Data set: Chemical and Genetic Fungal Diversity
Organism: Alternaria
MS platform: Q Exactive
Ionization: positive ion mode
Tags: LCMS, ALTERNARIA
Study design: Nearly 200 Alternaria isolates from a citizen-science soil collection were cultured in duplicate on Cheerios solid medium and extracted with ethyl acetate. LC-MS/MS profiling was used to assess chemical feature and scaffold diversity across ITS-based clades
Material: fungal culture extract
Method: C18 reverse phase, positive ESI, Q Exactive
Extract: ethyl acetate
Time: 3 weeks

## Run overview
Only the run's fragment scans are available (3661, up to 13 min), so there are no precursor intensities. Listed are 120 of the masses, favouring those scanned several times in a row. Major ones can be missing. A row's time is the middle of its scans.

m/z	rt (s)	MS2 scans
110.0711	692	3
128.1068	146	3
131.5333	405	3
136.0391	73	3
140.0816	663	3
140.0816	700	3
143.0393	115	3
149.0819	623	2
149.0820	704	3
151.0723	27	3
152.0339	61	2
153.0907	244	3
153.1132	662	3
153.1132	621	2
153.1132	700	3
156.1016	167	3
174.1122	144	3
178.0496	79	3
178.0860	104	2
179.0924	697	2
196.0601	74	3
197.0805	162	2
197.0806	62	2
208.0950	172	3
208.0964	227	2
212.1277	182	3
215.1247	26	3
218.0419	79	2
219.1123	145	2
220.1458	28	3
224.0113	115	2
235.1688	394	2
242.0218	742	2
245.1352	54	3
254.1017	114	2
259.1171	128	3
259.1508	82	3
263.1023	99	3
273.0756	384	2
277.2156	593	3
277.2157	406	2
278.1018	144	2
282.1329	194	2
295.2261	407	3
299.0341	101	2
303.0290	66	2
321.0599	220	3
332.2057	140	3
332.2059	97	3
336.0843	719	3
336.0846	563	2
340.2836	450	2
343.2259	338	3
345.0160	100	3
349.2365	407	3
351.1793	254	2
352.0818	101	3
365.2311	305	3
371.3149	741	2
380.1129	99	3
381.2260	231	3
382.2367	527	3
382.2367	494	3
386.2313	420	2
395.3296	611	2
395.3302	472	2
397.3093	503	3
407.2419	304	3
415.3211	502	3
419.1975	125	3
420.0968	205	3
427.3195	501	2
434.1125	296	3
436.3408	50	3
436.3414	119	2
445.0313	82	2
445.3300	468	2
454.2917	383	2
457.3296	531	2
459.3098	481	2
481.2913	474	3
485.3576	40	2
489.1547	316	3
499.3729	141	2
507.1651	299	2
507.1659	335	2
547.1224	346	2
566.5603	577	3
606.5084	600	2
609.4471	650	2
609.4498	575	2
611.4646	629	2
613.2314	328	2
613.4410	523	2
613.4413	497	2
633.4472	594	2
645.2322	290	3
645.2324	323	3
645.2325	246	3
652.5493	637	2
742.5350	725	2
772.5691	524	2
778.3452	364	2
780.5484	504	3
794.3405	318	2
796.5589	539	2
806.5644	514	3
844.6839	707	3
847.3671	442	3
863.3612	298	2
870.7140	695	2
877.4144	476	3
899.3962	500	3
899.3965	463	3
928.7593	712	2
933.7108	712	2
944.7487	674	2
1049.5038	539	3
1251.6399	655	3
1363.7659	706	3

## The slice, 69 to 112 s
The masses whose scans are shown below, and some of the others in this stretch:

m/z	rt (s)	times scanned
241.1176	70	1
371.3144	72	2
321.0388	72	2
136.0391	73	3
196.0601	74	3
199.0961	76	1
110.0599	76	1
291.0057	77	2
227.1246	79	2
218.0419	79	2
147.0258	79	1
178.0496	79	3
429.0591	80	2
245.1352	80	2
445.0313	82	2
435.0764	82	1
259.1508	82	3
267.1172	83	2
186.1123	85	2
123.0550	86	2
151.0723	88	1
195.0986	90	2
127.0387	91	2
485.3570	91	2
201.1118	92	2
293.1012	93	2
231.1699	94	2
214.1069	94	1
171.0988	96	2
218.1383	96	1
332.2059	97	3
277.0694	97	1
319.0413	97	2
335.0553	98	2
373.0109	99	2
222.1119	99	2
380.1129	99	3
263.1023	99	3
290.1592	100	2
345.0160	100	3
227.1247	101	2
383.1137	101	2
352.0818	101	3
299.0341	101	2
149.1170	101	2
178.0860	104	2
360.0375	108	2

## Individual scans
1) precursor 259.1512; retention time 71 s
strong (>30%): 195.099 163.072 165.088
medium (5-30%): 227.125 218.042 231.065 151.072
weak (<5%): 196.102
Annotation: C9H19N6O3+; most likely C9H18N6O3 as [M+H]+. No structure assigned. This scan alone may not settle the call. Confidence 0.84.
Peak assignments: 227.125: C8H15N6O2+ (loss of CH4O) | 195.099: C7H11N6O+ | 165.088: C6H9N6+ | 163.072: C6H7N6+
Chance of each structure for C9H18N6O3 [M+H]+: COCNc1nc(NCOC)nc(NCOC)n1: 37% | COCNc1nc(N)nc(N(COC)COC)n1: 20% | something else: 43%

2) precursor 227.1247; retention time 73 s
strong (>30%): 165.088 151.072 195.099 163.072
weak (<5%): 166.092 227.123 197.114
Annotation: Precursor loses CH4O to 195.099. Formula candidates: C10H20NaO4+, score 0.11. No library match.

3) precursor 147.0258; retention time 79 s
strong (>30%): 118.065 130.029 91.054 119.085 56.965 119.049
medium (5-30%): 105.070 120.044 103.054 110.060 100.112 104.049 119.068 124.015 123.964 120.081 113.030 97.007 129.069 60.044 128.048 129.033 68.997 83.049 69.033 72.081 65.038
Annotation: No confident formula. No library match.

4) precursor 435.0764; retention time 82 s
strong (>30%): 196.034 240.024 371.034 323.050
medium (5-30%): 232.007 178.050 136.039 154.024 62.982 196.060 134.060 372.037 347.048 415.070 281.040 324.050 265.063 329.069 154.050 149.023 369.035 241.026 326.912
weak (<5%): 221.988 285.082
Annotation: Precursor loses HF to 415.070. Small ions: 154.050 C7H8NO3+. No confident formula. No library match.

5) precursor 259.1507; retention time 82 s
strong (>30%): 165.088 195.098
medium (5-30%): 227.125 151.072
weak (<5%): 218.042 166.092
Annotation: C9H19N6O3+; most likely C9H18N6O3 as [M+H]+. No structure assigned. Confidence 0.97. Likely class: Triazines.
Peak assignments: 227.125: C8H15N6O2+ (loss of CH4O) | 195.098: C7H11N6O+ | 165.088: C6H9N6+
Chance of each structure for C9H18N6O3 [M+H]+: COCNc1nc(NCOC)nc(NCOC)n1: 45% | COCNc1nc(N)nc(N(COC)COC)n1: 24% | something else: 31%

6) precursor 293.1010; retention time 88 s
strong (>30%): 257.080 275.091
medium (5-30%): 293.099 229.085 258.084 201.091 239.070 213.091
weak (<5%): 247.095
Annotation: Formula C15H16O6, ion [M+H]+. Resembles Altenuene (COc1cc(O)c2c(c1)C1=CC(O)C(O)CC1(C)OC2=O) but not peak for peak; possibly an isomer. Compound class: Organoheterocyclic compounds / Benzopyrans.
Peak assignments: 293.099: precursor | 275.091: C15H15O5+ (loss of H2O) | 257.080: C15H13O4+ (loss of 2 H2O) | 247.095: C14H15O4+ (loss of CH2O2) | 239.070: C15H11O3+ (loss of 3 H2O) | 229.085: C14H13O3+ (loss of CH2O2 + H2O) | 213.091: C14H13O2+ (loss of CH4O4) | 201.091: C13H13O2+ (loss of C2H4O4)

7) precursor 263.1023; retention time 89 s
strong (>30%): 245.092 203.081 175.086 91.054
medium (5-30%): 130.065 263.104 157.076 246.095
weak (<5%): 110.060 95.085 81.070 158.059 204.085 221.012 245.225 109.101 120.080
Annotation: C13H15N2O4+; most likely C13H14N2O4 as [M+H]+. No structure assigned. Confidence 0.97. Likely class: Carboxylic acids and derivatives.
Peak assignments: 263.104: precursor | 245.092: C13H13N2O3+ (loss of H2O) | 203.081: C11H11N2O2+ (loss of C2H4O2) | 175.086: C10H11N2O+ (loss of C3H4O3) | 157.076: C10H9N2+ (loss of C3H6O4) | 130.065: C9H8N+ (loss of C4H7NO4) | 110.060: C6H8NO+ (loss of C7H7NO3) | 95.085: C7H11+ (loss of C6H4N2O4) | 91.054: C7H7+ (loss of C6H8N2O4)
Chance of each structure for C13H14N2O4 [M+H]+: O=C(O)CC1NC(=O)C(Cc2ccccc2)NC1=O: 46% | something else: 54%

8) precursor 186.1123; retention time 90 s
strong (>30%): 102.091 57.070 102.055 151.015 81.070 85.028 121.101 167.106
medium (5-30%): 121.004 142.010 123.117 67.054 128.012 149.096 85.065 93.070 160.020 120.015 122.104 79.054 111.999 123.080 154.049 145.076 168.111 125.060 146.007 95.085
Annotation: Composition C9H16NO3+; not identified further. Confidence 0.96.
Peak assignments: 125.060: C7H9O2+ (loss of C2H7NO) | 123.080: C8H11O+ (loss of CH5NO2) | 102.091: C5H12NO+ (loss of C4H4O2) | 102.055: C4H8NO2+ (loss of C5H8O) | 95.085: C7H11+ (loss of C2H5NO3) | 93.070: C7H9+ (loss of C2H7NO3) | 85.065: C5H9O+ (loss of C4H7NO2) | 85.028: C4H5O2+ (loss of C5H11NO) | 81.070: C6H9+ (loss of C3H7NO3) | 79.054: C6H7+ (loss of C3H9NO3) | 67.054: C5H7+ (loss of C4H9NO3) | 57.070: C4H9+ (loss of C5H7NO3)

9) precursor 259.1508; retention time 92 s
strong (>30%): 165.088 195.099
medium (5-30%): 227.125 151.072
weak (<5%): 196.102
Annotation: C9H19N6O3+; most likely C9H18N6O3 as [M+H]+. No structure assigned. Confidence 0.97. Likely class: Triazines.
Peak assignments: 227.125: C8H15N6O2+ (loss of CH4O) | 195.099: C7H11N6O+ | 165.088: C6H9N6+
Chance of each structure for C9H18N6O3 [M+H]+: COCNc1nc(NCOC)nc(NCOC)n1: 45% | COCNc1nc(N)nc(N(COC)COC)n1: 24% | something else: 31%

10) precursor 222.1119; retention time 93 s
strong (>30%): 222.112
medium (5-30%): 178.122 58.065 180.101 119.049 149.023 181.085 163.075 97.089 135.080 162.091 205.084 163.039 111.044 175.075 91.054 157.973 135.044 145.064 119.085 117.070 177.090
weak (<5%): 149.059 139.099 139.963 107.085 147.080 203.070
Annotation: Composition C12H16NO3+; not identified further. Confidence 0.99.
Peak assignments: 222.112: precursor | 181.085: C10H13O3+ (loss of C2H3N) | 180.101: C10H14NO2+ (loss of C2H2O) | 178.122: C11H16NO+ (loss of CO2) | 177.090: C11H13O2+ (loss of CH3NO) | 175.075: C11H11O2+ (loss of CH5NO) | 163.075: C10H11O2+ (loss of C2H5NO) | 163.039: C9H7O3+ (loss of C3H9N) | 162.091: C10H12NO+ (loss of C2H4O2) | 149.059: C9H9O2+ (loss of C3H7NO) | 149.023: C8H5O3+ (loss of C4H11N) | 147.080: C10H11O+ (loss of C2H5NO2) | 145.064: C10H9O+ (loss of C2H7NO2) | 135.080: C9H11O+ (loss of C3H5NO2) | 135.044: C8H7O2+ (loss of C4H9NO) | 119.085: C9H11+ (loss of C3H5NO3) | 119.049: C8H7O+ (loss of C4H9NO2) | 117.070: C9H9+ (loss of C3H7NO3) | 111.044: C6H7O2+ (loss of C6H9NO) | 107.085: C8H11+ (loss of C4H5NO3) | 91.054: C7H7+ (loss of C5H9NO3) | 58.065: C3H8N+ (loss of C9H8O3)

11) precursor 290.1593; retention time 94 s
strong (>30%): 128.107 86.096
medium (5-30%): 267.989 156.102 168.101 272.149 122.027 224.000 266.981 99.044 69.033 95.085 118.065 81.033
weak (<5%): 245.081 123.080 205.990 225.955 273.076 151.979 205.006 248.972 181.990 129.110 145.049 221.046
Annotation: C13H24NO6+; most likely C13H23NO6 as [M+H]+. No structure assigned. Confidence 0.87.
Peak assignments: 272.149: C13H22NO5+ (loss of H2O) | 168.101: C9H14NO2+ (loss of C4H10O4) | 156.102: C8H14NO2+ (loss of C5H10O4) | 128.107: C7H14NO+ (loss of C6H10O5) | 123.080: C8H11O+ (loss of C5H13NO5) | 118.065: C8H8N+ | 99.044: C5H7O2+ (loss of C8H17NO4) | 95.085: C7H11+ (loss of C6H13NO6) | 86.096: C5H12N+ | 81.033: C5H5O+ | 69.033: C4H5O+

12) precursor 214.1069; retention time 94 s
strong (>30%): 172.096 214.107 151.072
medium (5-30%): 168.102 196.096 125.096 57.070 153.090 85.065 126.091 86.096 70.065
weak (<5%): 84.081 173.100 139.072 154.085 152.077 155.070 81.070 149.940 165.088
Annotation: Composition C10H16NO4+; not identified further. Confidence 1.00.
Peak assignments: 214.107: precursor | 196.096: C10H14NO3+ (loss of H2O) | 172.096: C8H14NO3+ (loss of C2H2O) | 168.102: C9H14NO2+ (loss of CH2O2) | 153.090: C9H13O2+ (loss of CH3NO2) | 126.091: C7H12NO+ (loss of C3H4O3) | 125.096: C8H13O+ (loss of C2H3NO3) | 86.096: C5H12N+ (loss of C5H4O4) | 85.065: C5H9O+ (loss of C5H7NO3) | 84.081: C5H10N+ (loss of C5H6O4) | 70.065: C4H8N+ (loss of C6H8O4) | 57.070: C4H9+ (loss of C6H7NO4)

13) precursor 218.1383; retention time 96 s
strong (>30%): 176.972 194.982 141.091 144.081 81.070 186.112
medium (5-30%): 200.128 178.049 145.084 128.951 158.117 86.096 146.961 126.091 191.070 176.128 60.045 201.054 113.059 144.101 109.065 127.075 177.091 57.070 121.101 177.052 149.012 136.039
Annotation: Composition C10H20NO4+; not identified further.

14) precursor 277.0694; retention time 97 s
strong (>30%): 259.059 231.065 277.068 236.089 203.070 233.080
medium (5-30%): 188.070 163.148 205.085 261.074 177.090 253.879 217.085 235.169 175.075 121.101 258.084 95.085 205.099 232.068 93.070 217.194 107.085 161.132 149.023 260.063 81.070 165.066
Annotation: C14H13O6+; most likely C14H12O6 as [M+H]+. No structure assigned. Confidence 0.93.
Peak assignments: 277.068: precursor | 259.059: C14H11O5+ (loss of H2O) | 233.080: C13H13O4+ (loss of CO2) | 231.065: C13H11O4+ (loss of CH2O2) | 205.085: C12H13O3+ (loss of C2O3) | 203.070: C12H11O3+ (loss of C2H2O3) | 177.090: C11H13O2+ (loss of C3O4) | 175.075: C11H11O2+ (loss of C3H2O4) | 149.023: C8H5O3+ (loss of C6H8O3) | 93.070: C7H9+ (loss of C7H4O6) | 81.070: C6H9+ (loss of C8H4O6)

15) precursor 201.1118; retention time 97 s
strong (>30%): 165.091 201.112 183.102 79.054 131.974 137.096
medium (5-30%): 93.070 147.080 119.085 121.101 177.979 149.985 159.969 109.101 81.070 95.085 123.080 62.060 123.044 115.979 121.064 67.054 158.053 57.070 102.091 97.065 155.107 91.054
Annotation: Composition C10H17O4+; not identified further. Confidence 1.00.
Peak assignments: 201.112: precursor | 183.102: C10H15O3+ (loss of H2O) | 165.091: C10H13O2+ (loss of 2 H2O) | 155.107: C9H15O2+ (loss of CH2O2) | 147.080: C10H11O+ (loss of 3 H2O) | 137.096: C9H13O+ (loss of CH2O2 + H2O) | 123.080: C8H11O+ (loss of C2H6O3) | 123.044: C7H7O2+ | 121.101: C9H13+ (loss of CH4O4) | 121.064: C8H9O+ | 119.085: C9H11+ | 109.101: C8H13+ (loss of C2H4O4) | 97.065: C6H9O+ (loss of C4H8O3) | 95.085: C7H11+ (loss of C3H6O4) | 93.070: C7H9+ (loss of C3H8O4) | 91.054: C7H7+ | 81.070: C6H9+ (loss of C4H8O4) | 79.054: C6H7+ (loss of C4H10O4) | 67.054: C5H7+ (loss of C5H10O4) | 57.070: C4H9+ (loss of C6H8O4)

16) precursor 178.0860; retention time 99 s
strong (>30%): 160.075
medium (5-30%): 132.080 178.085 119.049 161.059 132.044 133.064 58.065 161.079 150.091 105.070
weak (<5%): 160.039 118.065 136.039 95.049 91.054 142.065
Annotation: Composition C10H12NO2+; not identified further. Confidence 1.00.
Peak assignments: 178.085: precursor | 161.059: C10H9O2+ (loss of NH3) | 160.075: C10H10NO+ (loss of H2O) | 150.091: C9H12NO+ (loss of CO) | 136.039: C7H6NO2+ (loss of C3H6) | 133.064: C9H9O+ (loss of CH3NO) | 132.080: C9H10N+ (loss of CH2O2) | 132.044: C8H6NO+ (loss of C2H6O) | 119.049: C8H7O+ (loss of C2H5NO) | 118.065: C8H8N+ (loss of C2H4O2) | 105.070: C8H9+ (loss of C2H3NO2) | 95.049: C6H7O+ (loss of C4H5NO) | 58.065: C3H8N+ (loss of C7H4O2)
Chance of each structure for C10H11NO2 [M+H]+: 5-Hydroxytryptophol, OCCc1c[nH]c2ccc(O)cc12: 11% | 2-(1H-indol-3-yl)ethane-1,1-diol, OC(O)Cc1c[nH]c2ccccc12: 4% | something else: 85%

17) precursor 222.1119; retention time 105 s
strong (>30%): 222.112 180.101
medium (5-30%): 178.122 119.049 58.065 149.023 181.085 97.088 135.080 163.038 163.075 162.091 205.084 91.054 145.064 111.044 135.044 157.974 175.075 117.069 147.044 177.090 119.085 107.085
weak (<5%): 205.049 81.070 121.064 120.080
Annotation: Composition C12H16NO3+; not identified further. Confidence 0.99.
Peak assignments: 222.112: precursor | 181.085: C10H13O3+ (loss of C2H3N) | 180.101: C10H14NO2+ (loss of C2H2O) | 178.122: C11H16NO+ (loss of CO2) | 177.090: C11H13O2+ (loss of CH3NO) | 175.075: C11H11O2+ (loss of CH5NO) | 163.075: C10H11O2+ (loss of C2H5NO) | 163.038: C9H7O3+ (loss of C3H9N) | 162.091: C10H12NO+ (loss of C2H4O2) | 149.023: C8H5O3+ (loss of C4H11N) | 147.044: C9H7O2+ (loss of C3H9NO) | 145.064: C10H9O+ (loss of C2H7NO2) | 135.080: C9H11O+ (loss of C3H5NO2) | 135.044: C8H7O2+ (loss of C4H9NO) | 121.064: C8H9O+ (loss of C4H7NO2) | 120.080: C8H10N+ (loss of C4H6O3) | 119.085: C9H11+ (loss of C3H5NO3) | 119.049: C8H7O+ (loss of C4H9NO2) | 117.069: C9H9+ (loss of C3H7NO3) | 111.044: C6H7O2+ (loss of C6H9NO) | 107.085: C8H11+ (loss of C4H5NO3) | 91.054: C7H7+ (loss of C5H9NO3) | 81.070: C6H9+ (loss of C6H7NO3) | 58.065: C3H8N+ (loss of C9H8O3)

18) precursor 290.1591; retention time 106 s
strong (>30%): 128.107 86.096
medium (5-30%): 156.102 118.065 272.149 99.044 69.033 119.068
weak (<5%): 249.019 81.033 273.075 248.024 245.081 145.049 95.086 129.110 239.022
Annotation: C13H24NO6+; most likely C13H23NO6 as [M+H]+. No structure assigned. Confidence 0.89.
Peak assignments: 272.149: C13H22NO5+ (loss of H2O) | 156.102: C8H14NO2+ (loss of C5H10O4) | 128.107: C7H14NO+ (loss of C6H10O5) | 118.065: C8H8N+ | 99.044: C5H7O2+ (loss of C8H17NO4) | 86.096: C5H12N+ | 81.033: C5H5O+ | 69.033: C4H5O+

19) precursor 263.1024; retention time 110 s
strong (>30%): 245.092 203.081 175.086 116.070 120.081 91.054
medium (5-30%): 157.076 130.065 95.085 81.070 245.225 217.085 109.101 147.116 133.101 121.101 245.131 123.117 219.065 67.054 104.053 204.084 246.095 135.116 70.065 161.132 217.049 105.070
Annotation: C13H15N2O4+; most likely C13H14N2O4 as [M+H]+. No structure assigned. Confidence 0.96. Likely class: Carboxylic acids and derivatives.
Peak assignments: 245.092: C13H13N2O3+ (loss of H2O) | 219.065: C12H11O4+ (loss of CH4N2) | 217.049: C12H9O4+ (loss of CH6N2) | 203.081: C11H11N2O2+ (loss of C2H4O2) | 175.086: C10H11N2O+ (loss of C3H4O3) | 157.076: C10H9N2+ (loss of C3H6O4) | 147.116: C11H15+ (loss of C2N2O4) | 135.116: C10H15+ (loss of C3N2O4) | 133.101: C10H13+ (loss of C3H2N2O4) | 130.065: C9H8N+ (loss of C4H7NO4) | 121.101: C9H13+ (loss of C4H2N2O4) | 120.081: C8H10N+ (loss of C5H5NO4) | 116.070: C5H10NO2+ (loss of C8H5NO2) | 105.070: C8H9+ (loss of C5H6N2O4) | 95.085: C7H11+ (loss of C6H4N2O4) | 91.054: C7H7+ (loss of C6H8N2O4) | 81.070: C6H9+ (loss of C7H6N2O4) | 70.065: C4H8N+ (loss of C9H7NO4) | 67.054: C5H7+ (loss of C8H8N2O4)
Chance of each structure for C13H14N2O4 [M+H]+: O=C(O)CC1NC(=O)C(Cc2ccccc2)NC1=O: 46% | something else: 54%

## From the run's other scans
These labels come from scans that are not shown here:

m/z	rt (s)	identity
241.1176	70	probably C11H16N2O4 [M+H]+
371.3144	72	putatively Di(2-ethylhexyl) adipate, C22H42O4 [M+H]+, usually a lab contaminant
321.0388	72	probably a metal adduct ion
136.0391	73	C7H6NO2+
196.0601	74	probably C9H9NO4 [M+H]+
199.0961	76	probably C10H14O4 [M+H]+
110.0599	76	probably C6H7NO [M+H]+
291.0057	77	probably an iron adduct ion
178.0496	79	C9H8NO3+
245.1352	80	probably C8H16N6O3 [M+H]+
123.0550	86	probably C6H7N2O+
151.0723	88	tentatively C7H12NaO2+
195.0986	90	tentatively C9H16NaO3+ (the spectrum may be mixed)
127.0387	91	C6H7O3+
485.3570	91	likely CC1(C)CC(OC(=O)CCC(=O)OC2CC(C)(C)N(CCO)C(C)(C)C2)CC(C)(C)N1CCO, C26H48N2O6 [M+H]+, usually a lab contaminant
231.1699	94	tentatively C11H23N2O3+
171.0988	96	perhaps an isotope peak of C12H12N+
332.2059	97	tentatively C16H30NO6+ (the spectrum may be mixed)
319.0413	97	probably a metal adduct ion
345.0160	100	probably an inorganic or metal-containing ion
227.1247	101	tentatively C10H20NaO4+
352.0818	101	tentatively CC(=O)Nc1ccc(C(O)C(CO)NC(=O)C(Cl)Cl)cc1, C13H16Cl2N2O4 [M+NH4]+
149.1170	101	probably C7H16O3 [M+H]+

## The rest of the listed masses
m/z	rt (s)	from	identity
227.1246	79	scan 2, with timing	probably [M+H-H2O]+ of the molecule that gives 245.1352 (C8H16N6O3)
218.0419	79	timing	probably [M+Na]+ of the molecule that gives 196.0601 (C9H9NO4)
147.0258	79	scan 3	unlabelled
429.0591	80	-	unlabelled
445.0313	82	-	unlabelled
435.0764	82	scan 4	unlabelled
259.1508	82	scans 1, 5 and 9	probably C9H18N6O3 [M+H]+
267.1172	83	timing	probably [M+Na]+ of the molecule that gives 245.1352 (C8H16N6O3)
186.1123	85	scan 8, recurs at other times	C9H16NO3+ (perhaps background, or a peak's tail)
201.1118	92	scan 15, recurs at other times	C10H17O4+ (perhaps background, or a peak's tail)
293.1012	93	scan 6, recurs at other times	tentatively Altenuene or an isomer, C15H16O6 [M+H]+ (perhaps background, or a peak's tail)
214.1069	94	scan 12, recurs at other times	C10H16NO4+ (perhaps background, or a peak's tail)
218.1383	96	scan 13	probably C10H20NO4+
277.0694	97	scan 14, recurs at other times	probably C14H12O6 [M+H]+ (perhaps background, or a peak's tail)
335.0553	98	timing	probably [M+H]+ of the molecule that gives 352.0818 (tentatively CC(=O)Nc1ccc(C(O)C(CO)NC(=O)C(Cl)Cl)cc1)
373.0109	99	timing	probably [M+K]+ of the molecule that gives 352.0818 (tentatively CC(=O)Nc1ccc(C(O)C(CO)NC(=O)C(Cl)Cl)cc1)
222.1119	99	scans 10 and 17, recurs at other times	C12H16NO3+ (perhaps background, or a peak's tail)
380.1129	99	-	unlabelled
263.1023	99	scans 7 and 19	probably C13H14N2O4 [M+H]+
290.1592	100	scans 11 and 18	probably C13H23NO6 [M+H]+
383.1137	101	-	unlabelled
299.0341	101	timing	probably [M+H-2H2O]+ of the molecule that gives 352.0818 (tentatively CC(=O)Nc1ccc(C(O)C(CO)NC(=O)C(Cl)Cl)cc1)
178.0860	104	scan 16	C10H12NO2+
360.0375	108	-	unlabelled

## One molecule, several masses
- At 74 s, 2 masses probably come from one molecule, C9H9NO4: 196.0601 [M+H]+ and 218.0419 [M+Na]+.
- At 80 s, 3 masses probably come from one molecule, C8H16N6O3: 245.1352 [M+H]+, 267.1172 [M+Na]+ and 227.1246 [M+H-H2O]+.
- At 101 s, 4 masses probably come from one molecule, tentatively CC(=O)Nc1ccc(C(O)C(CO)NC(=O)C(Cl)Cl)cc1 (C13H16Cl2N2O4): 352.0818 [M+NH4]+, 335.0553 [M+H]+, 373.0109 [M+K]+ and 299.0341 [M+H-2H2O]+.